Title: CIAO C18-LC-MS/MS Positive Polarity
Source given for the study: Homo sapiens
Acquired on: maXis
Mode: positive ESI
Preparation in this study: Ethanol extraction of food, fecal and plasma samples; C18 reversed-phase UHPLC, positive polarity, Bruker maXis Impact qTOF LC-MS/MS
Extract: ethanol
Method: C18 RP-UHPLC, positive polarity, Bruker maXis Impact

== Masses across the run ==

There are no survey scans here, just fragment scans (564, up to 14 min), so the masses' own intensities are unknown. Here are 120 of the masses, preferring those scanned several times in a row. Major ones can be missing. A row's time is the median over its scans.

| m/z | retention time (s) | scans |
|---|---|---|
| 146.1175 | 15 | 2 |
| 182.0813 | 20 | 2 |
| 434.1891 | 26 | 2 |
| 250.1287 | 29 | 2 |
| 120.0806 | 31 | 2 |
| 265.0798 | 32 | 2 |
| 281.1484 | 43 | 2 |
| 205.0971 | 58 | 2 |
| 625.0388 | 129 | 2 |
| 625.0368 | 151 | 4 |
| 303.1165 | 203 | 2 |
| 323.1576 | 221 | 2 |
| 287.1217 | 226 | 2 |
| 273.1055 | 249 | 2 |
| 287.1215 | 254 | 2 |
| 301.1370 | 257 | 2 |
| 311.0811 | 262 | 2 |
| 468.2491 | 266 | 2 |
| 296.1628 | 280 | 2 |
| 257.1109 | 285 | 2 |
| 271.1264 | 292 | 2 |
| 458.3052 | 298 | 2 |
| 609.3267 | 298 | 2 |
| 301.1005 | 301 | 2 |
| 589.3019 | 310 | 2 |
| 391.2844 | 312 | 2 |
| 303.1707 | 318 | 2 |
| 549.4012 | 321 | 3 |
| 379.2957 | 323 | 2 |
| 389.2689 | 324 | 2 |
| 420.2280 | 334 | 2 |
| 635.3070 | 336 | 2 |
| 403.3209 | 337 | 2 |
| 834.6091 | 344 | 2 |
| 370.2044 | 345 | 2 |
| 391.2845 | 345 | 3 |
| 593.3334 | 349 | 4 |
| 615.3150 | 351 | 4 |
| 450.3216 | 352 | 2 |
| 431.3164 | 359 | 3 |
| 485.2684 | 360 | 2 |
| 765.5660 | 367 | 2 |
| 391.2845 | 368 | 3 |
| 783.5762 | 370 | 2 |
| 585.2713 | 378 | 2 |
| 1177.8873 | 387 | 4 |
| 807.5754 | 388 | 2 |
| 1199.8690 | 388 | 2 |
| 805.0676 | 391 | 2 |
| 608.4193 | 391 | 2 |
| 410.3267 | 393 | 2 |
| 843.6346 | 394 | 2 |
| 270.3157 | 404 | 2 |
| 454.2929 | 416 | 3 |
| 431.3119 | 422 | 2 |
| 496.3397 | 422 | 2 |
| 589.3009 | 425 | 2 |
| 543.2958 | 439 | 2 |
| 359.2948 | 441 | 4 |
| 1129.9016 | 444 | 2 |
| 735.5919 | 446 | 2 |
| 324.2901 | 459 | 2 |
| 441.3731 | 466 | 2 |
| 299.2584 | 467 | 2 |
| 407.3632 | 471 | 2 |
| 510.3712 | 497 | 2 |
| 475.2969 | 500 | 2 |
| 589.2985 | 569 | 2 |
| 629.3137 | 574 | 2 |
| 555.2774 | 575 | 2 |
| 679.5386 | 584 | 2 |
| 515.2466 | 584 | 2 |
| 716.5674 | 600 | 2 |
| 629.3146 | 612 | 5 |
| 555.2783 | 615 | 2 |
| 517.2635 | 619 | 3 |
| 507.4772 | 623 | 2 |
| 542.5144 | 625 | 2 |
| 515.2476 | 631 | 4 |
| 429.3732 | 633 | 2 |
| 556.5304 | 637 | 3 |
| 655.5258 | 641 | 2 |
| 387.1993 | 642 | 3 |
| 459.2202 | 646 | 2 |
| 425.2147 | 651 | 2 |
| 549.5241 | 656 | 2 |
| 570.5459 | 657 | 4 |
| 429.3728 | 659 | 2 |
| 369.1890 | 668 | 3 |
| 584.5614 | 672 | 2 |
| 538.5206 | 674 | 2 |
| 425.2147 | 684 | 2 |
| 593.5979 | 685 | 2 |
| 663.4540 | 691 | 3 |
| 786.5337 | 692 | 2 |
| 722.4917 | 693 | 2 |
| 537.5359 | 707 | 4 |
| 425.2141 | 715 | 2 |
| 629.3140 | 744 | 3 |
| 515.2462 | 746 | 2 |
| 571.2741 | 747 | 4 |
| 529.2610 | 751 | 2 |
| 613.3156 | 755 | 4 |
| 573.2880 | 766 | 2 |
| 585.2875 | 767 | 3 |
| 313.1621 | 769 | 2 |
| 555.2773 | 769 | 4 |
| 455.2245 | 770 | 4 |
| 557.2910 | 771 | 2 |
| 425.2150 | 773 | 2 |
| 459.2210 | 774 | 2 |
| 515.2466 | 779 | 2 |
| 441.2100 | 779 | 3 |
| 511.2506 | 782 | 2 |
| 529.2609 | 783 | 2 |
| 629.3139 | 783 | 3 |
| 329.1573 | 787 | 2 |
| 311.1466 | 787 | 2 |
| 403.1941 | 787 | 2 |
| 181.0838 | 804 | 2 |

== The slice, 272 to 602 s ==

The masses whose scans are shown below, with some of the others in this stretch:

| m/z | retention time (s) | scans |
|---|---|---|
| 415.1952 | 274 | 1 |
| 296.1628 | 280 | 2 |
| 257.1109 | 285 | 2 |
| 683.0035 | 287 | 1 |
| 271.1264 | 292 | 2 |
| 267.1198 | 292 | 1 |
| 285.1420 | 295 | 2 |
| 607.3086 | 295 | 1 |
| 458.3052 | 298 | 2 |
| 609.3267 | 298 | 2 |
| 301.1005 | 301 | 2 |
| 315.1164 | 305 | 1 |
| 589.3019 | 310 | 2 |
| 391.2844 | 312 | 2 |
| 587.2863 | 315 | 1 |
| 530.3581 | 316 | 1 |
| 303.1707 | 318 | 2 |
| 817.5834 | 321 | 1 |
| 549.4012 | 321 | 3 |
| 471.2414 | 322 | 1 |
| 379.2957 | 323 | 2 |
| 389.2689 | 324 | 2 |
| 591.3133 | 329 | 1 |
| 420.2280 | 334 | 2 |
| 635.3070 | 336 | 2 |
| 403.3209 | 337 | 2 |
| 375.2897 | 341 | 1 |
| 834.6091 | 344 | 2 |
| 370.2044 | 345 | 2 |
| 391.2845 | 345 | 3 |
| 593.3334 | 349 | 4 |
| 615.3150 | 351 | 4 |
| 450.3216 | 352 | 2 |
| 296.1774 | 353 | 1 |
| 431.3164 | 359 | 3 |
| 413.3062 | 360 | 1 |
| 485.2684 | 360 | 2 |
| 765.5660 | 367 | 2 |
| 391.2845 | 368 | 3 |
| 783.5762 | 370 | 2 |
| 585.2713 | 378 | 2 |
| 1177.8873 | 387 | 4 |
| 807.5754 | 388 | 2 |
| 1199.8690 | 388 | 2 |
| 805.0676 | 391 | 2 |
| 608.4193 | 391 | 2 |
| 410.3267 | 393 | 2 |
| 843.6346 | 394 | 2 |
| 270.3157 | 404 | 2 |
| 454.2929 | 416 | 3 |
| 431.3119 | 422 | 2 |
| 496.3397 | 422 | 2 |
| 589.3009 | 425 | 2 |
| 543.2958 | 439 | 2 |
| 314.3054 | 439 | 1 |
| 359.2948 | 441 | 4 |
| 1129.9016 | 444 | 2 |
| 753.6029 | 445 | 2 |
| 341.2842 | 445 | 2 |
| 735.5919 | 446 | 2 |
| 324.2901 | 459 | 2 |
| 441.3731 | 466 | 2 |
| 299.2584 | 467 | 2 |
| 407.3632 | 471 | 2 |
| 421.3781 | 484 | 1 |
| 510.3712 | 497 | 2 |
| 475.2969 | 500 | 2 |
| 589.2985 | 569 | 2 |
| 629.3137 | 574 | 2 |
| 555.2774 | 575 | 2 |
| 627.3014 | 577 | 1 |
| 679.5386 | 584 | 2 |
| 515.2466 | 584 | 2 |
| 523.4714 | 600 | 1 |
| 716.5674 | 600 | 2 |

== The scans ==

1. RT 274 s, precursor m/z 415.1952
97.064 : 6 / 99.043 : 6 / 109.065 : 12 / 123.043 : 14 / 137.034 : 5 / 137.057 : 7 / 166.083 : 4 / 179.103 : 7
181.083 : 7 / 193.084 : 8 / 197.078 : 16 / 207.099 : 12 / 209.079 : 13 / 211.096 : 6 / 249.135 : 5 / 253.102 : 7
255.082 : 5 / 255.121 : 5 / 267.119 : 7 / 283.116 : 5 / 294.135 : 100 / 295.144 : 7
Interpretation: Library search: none. Formula: undetermined. Fragments with one fitting formula: 109.065 C7H9O+, 97.064 C6H9O+.

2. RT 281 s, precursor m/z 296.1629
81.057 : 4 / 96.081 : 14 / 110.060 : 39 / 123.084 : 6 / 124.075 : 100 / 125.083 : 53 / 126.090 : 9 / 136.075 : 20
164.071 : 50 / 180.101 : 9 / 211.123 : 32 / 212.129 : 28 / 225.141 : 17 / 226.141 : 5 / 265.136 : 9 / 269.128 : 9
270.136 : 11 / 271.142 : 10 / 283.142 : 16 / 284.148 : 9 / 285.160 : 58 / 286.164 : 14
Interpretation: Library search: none. Formula: undetermined. Fragments with one fitting formula: 136.075 C8H10NO+, 124.075 C7H10NO+, 110.060 C6H8NO+, 96.081 C6H10N+. Commonly read as 136.075 (tyrosine immonium), though other structures fit.

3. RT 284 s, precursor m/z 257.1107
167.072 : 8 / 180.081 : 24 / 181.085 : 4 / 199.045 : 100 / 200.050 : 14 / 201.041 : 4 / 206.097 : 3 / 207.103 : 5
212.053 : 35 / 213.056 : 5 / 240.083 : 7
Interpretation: Tentatively Dinorpromazine, NCCCN1c2ccccc2Sc2ccccc21 (C15H16N2S, [M+H]+). Likely class: Benzothiazines.
Ranked candidates: Dinorpromazine, NCCCN1c2ccccc2Sc2ccccc21 as [M+H]+, p=0.62; 10-prop-2-enylphenothiazine, C=CCN1c2ccccc2Sc2ccccc21 as [M+NH4]+, p=0.04; other, p=0.34
Assigned peaks: 180.081 C13H10N+ loss of C2H7NS; 199.045 C12H9NS+•; 212.053 C13H10NS+ loss of C2H7N; 240.083 C15H14NS+ loss of NH3

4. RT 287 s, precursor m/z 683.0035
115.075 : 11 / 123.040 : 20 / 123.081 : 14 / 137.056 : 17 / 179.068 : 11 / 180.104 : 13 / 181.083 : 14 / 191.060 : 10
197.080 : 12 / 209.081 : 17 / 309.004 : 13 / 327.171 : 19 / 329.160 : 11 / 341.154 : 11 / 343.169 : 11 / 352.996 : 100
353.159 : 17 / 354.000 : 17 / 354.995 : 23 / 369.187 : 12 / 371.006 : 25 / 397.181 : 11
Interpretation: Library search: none. Formula: undetermined.

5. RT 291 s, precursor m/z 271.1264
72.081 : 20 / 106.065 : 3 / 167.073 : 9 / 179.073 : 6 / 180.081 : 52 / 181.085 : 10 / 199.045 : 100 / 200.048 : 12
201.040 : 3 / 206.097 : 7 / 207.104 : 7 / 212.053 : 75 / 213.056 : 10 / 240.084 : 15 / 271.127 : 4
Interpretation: Tentatively N-Desmethylpromazine, CNCCCN1c2ccccc2Sc2ccccc21 (C16H18N2S, [M+H]+).
Ranked candidates for C16H18N2S [M+H]+: N-Desmethylpromazine, CNCCCN1c2ccccc2Sc2ccccc21, p=0.60; other, p=0.40
Assigned peaks: 72.081 C4H10N+; 180.081 C13H10N+ loss of C3H9NS; 199.045 C12H9NS+•; 206.097 C15H12N+; 212.053 C13H10NS+ loss of C3H9N; 240.084 C15H14NS+ loss of CH5N; 271.127 C16H19N2S+ precursor

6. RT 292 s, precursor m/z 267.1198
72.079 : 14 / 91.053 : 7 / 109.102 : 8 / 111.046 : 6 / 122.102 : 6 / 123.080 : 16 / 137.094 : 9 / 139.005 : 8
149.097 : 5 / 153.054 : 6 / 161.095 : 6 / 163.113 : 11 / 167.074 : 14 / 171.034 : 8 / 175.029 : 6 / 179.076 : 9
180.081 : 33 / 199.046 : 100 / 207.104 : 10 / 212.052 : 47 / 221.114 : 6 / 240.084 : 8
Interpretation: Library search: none. Formula: undetermined.

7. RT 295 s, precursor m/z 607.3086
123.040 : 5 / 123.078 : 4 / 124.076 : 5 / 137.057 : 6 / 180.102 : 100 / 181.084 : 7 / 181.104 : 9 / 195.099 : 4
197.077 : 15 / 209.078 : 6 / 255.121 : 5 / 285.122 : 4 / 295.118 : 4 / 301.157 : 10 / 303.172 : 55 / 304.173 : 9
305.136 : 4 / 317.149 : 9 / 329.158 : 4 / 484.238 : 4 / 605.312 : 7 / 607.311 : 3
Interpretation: Ion formula probably C30H48NaO11+. This ion alone may not settle the call. Some main peaks are unassigned, so the spectrum may be mixed.

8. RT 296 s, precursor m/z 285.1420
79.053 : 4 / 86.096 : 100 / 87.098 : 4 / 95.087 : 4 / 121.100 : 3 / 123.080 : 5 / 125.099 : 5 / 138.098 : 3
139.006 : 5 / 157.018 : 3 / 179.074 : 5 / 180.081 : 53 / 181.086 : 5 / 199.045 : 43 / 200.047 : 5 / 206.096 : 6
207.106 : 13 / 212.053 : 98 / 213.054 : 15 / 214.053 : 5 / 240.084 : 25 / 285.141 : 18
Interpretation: Tentatively promazine, CN(C)CCCN1c2ccccc2Sc2ccccc21 (C17H20N2S, [M+H]+).
Ranked candidates for C17H20N2S [M+H]+: promazine, CN(C)CCCN1c2ccccc2Sc2ccccc21, p=0.59; other, p=0.41
Assigned peaks: 86.096 C5H12N+; 180.081 C13H10N+; 199.045 C12H9NS+•; 206.096 C15H12N+; 212.053 C13H10NS+ loss of C4H11N; 240.084 C15H14NS+ loss of C2H7N; 285.141 C17H21N2S+ precursor

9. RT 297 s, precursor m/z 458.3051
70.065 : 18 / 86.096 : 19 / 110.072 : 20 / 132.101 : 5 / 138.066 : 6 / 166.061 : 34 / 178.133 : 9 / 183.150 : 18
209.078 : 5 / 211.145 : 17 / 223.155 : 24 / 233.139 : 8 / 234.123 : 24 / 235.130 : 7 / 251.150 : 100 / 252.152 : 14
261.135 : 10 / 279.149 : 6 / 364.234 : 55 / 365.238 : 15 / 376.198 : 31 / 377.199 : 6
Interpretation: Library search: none. Formula: undetermined. Fragments with one fitting formula: 138.066 C6H8N3O+, 110.072 C5H8N3+, 86.096 C5H12N+, 70.065 C4H8N+. Commonly read as 110.072 (histidine immonium), 86.096 (leucine or isoleucine immonium), 70.065 (proline immonium), though other structures fit.

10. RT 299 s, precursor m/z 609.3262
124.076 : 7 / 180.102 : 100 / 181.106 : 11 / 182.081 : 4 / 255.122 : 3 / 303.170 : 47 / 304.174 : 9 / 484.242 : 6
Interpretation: Ion C33H45N4O7+, likely [M+H]+ of C33H44N4O7; structure open.
Assigned peaks: 124.076 C7H10NO+; 180.102 C10H14NO2+; 303.170 C17H23N2O3+

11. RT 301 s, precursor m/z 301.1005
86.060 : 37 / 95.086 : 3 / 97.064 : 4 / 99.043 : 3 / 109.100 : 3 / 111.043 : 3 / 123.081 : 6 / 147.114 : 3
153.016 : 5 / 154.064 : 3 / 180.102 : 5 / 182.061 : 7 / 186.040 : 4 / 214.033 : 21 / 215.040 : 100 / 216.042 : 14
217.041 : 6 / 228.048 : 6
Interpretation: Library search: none. Ranked ion formulas (unconfirmed): C16H17N2O2S+ 0.27. Fragments with one fitting formula: 86.060 C4H8NO+.

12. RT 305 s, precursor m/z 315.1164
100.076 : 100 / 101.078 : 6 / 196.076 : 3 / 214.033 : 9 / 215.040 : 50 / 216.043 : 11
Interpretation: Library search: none. Ranked ion formulas (unconfirmed): C17H19N2O2S+ 0.81; C11H20N2NaO7+ 0.18. Top candidate: [M+H]+ of C17H18N2O2S. Fragments with one fitting formula: 100.076 C5H10NO+.

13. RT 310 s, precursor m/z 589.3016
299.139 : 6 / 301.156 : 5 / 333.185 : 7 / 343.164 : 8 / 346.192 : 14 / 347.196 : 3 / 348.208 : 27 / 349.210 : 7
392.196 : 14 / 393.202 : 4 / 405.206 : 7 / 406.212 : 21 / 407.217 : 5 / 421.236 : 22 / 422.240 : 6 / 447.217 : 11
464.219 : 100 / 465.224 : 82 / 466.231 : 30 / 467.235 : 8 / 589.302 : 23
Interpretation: Ion C33H41N4O6+, likely [M+H]+ of C33H40N4O6; structure open. Likely class: Tetrapyrroles and derivatives.
Ranked candidates for C33H40N4O6 [M+H]+: CC=C1C(=CC2=NC(=Cc3[nH]c(CC4NC(=O)C(CC)=C4C)c(C)c3CCC(=O)O)C(CCC(=O)O)=C2C)NC(=O)C1C (in silico), p=0.13; other, p=0.87
Assigned peaks: 299.139 C17H19N2O3+; 333.185 C23H25O2+; 343.164 C19H23N2O4+; 346.192 C24H26O2+•; 348.208 C22H26N3O+; 392.196 C23H26N3O3+; 405.206 C26H29O4+; 406.212 C24H28N3O3+; 421.236 C27H33O4+; 447.217 C28H31O5+; 464.219 C26H30N3O5+; 465.224 C26H31N3O5+•; 589.302 C33H41N4O6+ precursor

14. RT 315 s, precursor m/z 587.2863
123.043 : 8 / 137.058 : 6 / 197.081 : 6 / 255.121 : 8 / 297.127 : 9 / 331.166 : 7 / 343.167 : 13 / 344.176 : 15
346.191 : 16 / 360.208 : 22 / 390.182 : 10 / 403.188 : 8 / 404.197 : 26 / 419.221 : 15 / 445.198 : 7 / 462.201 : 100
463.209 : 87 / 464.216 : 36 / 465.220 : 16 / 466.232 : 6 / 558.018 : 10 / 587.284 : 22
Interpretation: Ion C33H39N4O6+, likely [M+H]+ of C33H38N4O6; structure open.
Ranked candidates for C33H38N4O6 [M+H]+: C=CC1=C(C)C(=O)NC1=CC1=NC(=Cc2[nH]c(CC3NC(=O)C(CC)=C3C)c(C)c2CCC(=O)O)C(CCC(=O)O)=C1C (in silico), p=0.12; other, p=0.88
Assigned peaks: 297.127 C22H17O+; 331.166 C18H23N2O4+; 343.167 C22H21N3O+•; 344.176 C22H22N3O+; 346.191 C22H24N3O+; 390.182 C23H24N3O3+; 404.197 C24H26N3O3+; 419.221 C27H31O4+; 462.201 C26H28N3O5+; 463.209 C26H29N3O5+•; 587.284 C33H39N4O6+ precursor

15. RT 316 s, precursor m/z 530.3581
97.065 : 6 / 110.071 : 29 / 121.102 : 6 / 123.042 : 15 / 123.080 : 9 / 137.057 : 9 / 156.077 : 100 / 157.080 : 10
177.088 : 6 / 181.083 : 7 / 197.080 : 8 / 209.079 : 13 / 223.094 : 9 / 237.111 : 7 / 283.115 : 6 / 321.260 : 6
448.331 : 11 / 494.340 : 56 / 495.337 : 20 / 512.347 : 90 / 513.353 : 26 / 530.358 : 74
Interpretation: [M+H]+ of C30H47N3O5; a weak lead is His-CDCA, CC(CCC(=O)NC(Cc1cnc[nH]1)C(=O)O)C1CCC2C3C(O)CC4CC(O)CCC4(C)C3CCC12C or something close to it.
Assigned peaks: 97.065 C6H9O+; 110.071 C5H8N3+; 156.077 C6H10N3O2+; 177.088 C6H13N2O4+; 448.331 C29H42N3O+; 512.347 C30H46N3O4+ loss of H2O; 530.358 C30H48N3O5+ precursor

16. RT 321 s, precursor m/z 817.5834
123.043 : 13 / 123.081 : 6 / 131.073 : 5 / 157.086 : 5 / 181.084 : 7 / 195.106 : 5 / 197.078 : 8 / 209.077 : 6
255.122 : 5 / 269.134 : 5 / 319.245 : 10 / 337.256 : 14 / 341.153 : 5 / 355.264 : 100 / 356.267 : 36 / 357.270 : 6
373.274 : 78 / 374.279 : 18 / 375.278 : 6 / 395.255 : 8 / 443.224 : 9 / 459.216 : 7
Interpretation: Ion formula probably C48H81O10+. This scan alone may not settle the call.

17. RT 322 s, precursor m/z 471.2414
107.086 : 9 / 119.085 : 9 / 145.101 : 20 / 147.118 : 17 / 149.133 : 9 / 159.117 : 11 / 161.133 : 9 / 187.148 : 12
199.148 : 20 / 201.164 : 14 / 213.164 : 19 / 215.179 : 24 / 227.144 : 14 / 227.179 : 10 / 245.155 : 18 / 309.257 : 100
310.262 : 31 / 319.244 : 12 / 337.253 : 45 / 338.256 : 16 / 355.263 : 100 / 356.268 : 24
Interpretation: Ion C24H39O7S+, likely [M+H]+ of C24H38O7S; structure open. Likely class: Steroids and steroid derivatives.
Ranked candidates for C24H38O7S [M+H]+: CC(CCC(=O)O)C1CCC2C3CCC4CC(OS(=O)(=O)O)CCC4(C)C3CC(=O)C12C (in silico), p=0.13; other, p=0.87
Assigned peaks: 107.086 C8H11+; 119.085 C9H11+; 145.101 C11H13+; 147.118 C11H15+; 149.133 C11H17+; 159.117 C12H15+; 161.133 C12H17+; 187.148 C14H19+; 199.148 C15H19+; 201.164 C15H21+; 213.164 C16H21+; 215.179 C16H23+; 227.144 C16H19O+; 227.179 C17H23+; 309.257 C23H33+; 319.244 C21H35S+

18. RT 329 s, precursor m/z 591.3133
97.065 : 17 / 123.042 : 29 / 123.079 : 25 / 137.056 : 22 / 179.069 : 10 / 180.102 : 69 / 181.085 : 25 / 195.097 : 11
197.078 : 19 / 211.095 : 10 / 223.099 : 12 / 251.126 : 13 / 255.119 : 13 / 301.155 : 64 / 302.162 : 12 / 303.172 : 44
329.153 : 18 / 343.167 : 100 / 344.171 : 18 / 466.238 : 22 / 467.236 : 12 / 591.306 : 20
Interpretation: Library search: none. Formula: undetermined. Fragments with one fitting formula: 97.065 C6H9O+.

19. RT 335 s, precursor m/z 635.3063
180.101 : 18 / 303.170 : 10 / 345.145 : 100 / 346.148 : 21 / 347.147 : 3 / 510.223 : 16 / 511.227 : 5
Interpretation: Ion C34H43N4O8+, likely [M+H]+ of C34H42N4O8; structure open.

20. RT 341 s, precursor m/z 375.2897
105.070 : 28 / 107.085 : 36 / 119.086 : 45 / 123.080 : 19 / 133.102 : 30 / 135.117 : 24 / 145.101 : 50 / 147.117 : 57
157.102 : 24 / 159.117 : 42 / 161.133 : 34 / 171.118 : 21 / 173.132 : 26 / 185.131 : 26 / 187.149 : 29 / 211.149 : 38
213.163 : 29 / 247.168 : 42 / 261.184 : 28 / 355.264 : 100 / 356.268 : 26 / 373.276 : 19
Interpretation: The ion is C24H39O3+.
Assigned peaks: 105.070 C8H9+; 107.085 C8H11+; 119.086 C9H11+; 133.102 C10H13+; 135.117 C10H15+; 145.101 C11H13+; 147.117 C11H15+; 157.102 C12H13+; 159.117 C12H15+; 161.133 C12H17+; 173.132 C13H17+; 187.149 C14H19+; 213.163 C16H21+; 261.184 C17H25O2+

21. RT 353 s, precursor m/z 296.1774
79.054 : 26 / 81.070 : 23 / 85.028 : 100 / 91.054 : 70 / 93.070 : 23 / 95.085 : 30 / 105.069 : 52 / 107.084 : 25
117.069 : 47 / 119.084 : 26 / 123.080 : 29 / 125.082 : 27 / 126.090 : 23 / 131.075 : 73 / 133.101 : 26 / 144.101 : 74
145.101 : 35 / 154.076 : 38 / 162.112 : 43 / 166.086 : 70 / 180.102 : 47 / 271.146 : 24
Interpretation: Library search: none. Formula: undetermined. Fragments with one fitting formula: 145.101 C11H13+, 133.101 C10H13+, 105.069 C8H9+, 93.070 C7H9+, 91.054 C7H7+, 85.028 C4H5O2+, 81.070 C6H9+, 79.054 C6H7+. Commonly read as 91.054 (benzyl or tropylium), though other structures fit.

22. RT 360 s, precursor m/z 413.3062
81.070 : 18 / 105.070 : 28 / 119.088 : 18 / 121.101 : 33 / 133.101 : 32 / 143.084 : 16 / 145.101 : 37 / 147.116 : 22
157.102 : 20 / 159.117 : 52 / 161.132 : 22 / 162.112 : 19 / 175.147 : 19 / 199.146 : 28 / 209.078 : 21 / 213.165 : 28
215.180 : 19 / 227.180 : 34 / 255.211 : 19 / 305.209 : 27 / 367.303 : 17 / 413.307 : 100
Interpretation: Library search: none. Formula: undetermined. Fragments with one fitting formula: 162.112 C7H16NO3+, 159.117 C12H15+, 147.116 C11H15+, 145.101 C11H13+, 133.101 C10H13+, 105.070 C8H9+, 81.070 C6H9+.

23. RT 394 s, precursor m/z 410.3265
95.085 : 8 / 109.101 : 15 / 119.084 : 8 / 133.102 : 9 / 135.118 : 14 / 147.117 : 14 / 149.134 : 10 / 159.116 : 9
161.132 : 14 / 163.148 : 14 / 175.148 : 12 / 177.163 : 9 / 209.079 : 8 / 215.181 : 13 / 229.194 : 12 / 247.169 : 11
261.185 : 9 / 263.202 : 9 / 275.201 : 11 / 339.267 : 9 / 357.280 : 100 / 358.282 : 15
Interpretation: The ion is C24H44NO4+.

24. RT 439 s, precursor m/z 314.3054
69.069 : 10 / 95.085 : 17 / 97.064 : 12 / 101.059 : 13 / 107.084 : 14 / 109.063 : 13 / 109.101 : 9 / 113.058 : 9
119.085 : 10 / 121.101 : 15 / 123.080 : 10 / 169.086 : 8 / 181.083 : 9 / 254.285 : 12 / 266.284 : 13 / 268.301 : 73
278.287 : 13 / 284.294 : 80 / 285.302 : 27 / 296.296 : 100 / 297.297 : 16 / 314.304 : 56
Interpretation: The ion is C19H40NO2+.
Ranked candidates for C19H39NO2 [M+H]+: 2-amino-1-hydroxynonadecan-3-one, CCCCCCCCCCCCCCCCC(=O)C(N)CO, p=0.20; other, p=0.80
Assigned peaks: 95.085 C7H11+; 97.064 C6H9O+; 101.059 C5H9O2+; 109.101 C8H13+; 119.085 C9H11+; 254.285 C17H36N+ loss of C2H4O2; 266.284 C18H36N+ loss of CH4O2; 268.301 C18H38N+ loss of CH2O2; 284.294 C18H38NO+ loss of CH2O; 314.304 C19H40NO2+ precursor

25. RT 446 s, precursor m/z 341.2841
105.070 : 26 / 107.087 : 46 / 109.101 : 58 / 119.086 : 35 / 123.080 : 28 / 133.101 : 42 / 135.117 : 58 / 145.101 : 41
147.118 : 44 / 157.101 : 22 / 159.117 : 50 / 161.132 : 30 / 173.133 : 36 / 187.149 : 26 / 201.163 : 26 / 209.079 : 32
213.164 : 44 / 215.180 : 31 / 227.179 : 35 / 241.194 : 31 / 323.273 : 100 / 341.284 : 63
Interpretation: The ion is C24H37O+. Likely class: Steroids and steroid derivatives.
Assigned peaks: 105.070 C8H9+; 109.101 C8H13+; 119.086 C9H11+; 133.101 C10H13+; 135.117 C10H15+; 145.101 C11H13+; 147.118 C11H15+; 157.101 C12H13+; 159.117 C12H15+; 161.132 C12H17+; 173.133 C13H17+; 213.164 C16H21+; 215.180 C16H23+; 227.179 C17H23+; 241.194 C18H25+; 323.273 C24H35+ loss of H2O; 341.284 C24H37O+ precursor

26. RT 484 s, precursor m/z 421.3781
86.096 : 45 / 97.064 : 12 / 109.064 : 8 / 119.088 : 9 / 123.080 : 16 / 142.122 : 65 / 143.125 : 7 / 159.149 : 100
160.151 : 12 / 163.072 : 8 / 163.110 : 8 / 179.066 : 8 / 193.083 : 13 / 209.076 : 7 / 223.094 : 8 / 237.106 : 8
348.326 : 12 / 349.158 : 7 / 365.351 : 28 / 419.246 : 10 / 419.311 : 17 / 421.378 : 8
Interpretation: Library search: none. Formula: undetermined. Fragments with one fitting formula: 159.149 C8H19N2O+, 142.122 C8H16NO+.

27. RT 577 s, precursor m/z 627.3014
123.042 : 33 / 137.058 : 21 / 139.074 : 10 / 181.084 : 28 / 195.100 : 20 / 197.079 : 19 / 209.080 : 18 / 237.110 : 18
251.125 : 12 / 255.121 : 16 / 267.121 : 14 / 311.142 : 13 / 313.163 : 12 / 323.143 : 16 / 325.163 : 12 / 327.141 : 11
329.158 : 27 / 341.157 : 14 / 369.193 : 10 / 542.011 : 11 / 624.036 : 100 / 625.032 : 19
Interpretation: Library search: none. Formula: undetermined.

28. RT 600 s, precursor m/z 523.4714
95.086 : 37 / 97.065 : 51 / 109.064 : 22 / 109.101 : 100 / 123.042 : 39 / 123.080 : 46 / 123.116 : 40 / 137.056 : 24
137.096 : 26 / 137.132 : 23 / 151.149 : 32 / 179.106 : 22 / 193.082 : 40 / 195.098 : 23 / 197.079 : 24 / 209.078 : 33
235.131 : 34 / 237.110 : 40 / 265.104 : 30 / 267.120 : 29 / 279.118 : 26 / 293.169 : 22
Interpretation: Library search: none. Formula: undetermined. Fragments with one fitting formula: 137.132 C10H17+, 137.096 C9H13O+, 123.116 C9H15+, 109.101 C8H13+, 97.065 C6H9O+, 95.086 C7H11+.

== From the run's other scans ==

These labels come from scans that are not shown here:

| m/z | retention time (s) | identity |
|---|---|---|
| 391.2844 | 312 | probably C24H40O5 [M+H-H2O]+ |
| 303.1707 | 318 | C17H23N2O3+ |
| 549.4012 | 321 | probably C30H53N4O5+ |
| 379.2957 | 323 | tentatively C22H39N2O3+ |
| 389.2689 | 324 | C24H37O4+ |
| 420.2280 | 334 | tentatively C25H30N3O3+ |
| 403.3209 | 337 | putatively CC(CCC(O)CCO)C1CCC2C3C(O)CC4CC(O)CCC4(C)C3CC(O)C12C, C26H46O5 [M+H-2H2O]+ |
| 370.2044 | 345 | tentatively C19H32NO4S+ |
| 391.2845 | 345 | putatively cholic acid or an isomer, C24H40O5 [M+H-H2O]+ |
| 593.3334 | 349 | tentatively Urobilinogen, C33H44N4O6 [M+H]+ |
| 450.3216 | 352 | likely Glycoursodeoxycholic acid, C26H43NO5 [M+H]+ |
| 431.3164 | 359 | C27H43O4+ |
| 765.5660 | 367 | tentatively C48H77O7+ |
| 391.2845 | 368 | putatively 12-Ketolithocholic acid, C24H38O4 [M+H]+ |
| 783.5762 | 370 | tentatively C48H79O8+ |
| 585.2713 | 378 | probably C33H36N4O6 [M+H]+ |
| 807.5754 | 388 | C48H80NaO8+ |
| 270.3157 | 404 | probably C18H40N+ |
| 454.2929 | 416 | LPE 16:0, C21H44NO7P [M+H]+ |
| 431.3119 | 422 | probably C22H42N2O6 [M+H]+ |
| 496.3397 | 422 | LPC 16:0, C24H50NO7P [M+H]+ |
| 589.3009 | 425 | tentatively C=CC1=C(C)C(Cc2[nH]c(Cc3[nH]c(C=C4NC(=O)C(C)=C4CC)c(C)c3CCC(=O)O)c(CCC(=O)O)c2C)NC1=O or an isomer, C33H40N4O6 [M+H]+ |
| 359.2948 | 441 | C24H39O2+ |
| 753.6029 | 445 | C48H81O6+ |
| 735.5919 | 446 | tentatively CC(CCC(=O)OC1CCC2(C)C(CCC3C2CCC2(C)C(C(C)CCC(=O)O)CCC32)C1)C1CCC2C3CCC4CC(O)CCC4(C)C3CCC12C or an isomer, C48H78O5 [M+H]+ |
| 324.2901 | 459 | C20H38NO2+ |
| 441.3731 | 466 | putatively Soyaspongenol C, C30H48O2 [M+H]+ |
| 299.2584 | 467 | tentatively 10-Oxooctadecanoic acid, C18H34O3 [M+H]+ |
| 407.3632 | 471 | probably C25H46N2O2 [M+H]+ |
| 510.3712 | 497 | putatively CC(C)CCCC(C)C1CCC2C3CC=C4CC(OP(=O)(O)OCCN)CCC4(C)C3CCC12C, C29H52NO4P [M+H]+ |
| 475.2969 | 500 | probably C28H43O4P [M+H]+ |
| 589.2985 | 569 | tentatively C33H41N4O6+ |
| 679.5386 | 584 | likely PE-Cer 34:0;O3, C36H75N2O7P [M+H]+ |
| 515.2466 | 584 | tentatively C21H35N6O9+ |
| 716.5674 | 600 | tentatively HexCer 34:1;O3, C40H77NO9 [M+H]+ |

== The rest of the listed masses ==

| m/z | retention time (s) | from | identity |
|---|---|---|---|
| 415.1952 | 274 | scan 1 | unassigned |
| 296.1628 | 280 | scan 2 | unassigned |
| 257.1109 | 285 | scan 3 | tentatively Dinorpromazine, C15H16N2S [M+H]+ |
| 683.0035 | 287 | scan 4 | unassigned |
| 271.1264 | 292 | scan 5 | tentatively N-Desmethylpromazine, C16H18N2S [M+H]+ |
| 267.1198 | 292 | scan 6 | unassigned |
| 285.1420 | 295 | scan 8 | tentatively promazine, C17H20N2S [M+H]+ |
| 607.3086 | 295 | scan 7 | tentatively C30H48NaO11+ (the spectrum may be mixed) |
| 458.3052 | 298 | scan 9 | unassigned |
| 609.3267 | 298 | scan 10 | probably C33H44N4O7 [M+H]+ |
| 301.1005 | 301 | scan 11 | unassigned |
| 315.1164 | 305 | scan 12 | unassigned |
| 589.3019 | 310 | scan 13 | probably C33H40N4O6 [M+H]+ |
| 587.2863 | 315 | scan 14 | probably C33H38N4O6 [M+H]+ |
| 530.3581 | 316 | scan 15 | tentatively His-CDCA or an isomer, C30H47N3O5 [M+H]+ |
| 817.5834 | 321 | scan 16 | tentatively C48H81O10+ |
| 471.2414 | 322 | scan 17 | probably C24H38O7S [M+H]+ |
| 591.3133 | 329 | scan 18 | unassigned |
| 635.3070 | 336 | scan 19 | probably C34H42N4O8 [M+H]+ |
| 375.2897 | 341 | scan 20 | C24H39O3+ |
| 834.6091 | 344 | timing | probably [2M+NH4]+ of the molecule that gives 391.2845 (putatively cholic acid or an isomer) |
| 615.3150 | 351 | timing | probably [M+Na]+ of the molecule that gives 593.3334 (tentatively Urobilinogen) |
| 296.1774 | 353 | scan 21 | unassigned |
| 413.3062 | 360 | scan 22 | unassigned |
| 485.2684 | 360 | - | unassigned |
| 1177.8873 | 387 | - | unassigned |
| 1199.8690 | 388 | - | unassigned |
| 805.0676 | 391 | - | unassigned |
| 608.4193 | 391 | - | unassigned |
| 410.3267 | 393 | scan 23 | probably C24H44NO4+ |
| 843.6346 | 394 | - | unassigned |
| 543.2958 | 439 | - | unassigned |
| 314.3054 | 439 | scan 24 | C19H40NO2+ |
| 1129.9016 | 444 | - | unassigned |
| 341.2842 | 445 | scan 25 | C24H37O+ |
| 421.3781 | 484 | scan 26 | unassigned |
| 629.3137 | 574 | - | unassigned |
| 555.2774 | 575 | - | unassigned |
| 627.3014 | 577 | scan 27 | unassigned |
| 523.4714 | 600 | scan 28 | unassigned |

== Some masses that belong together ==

- At 345 s, 2 masses probably come from one molecule, putatively cholic acid or an isomer (C24H40O5): 391.2845 [M+H-H2O]+ and 834.6091 [2M+NH4]+.
- At 349 s, 2 masses probably come from one molecule, tentatively Urobilinogen (C33H44N4O6): 593.3334 [M+H]+ and 615.3150 [M+Na]+.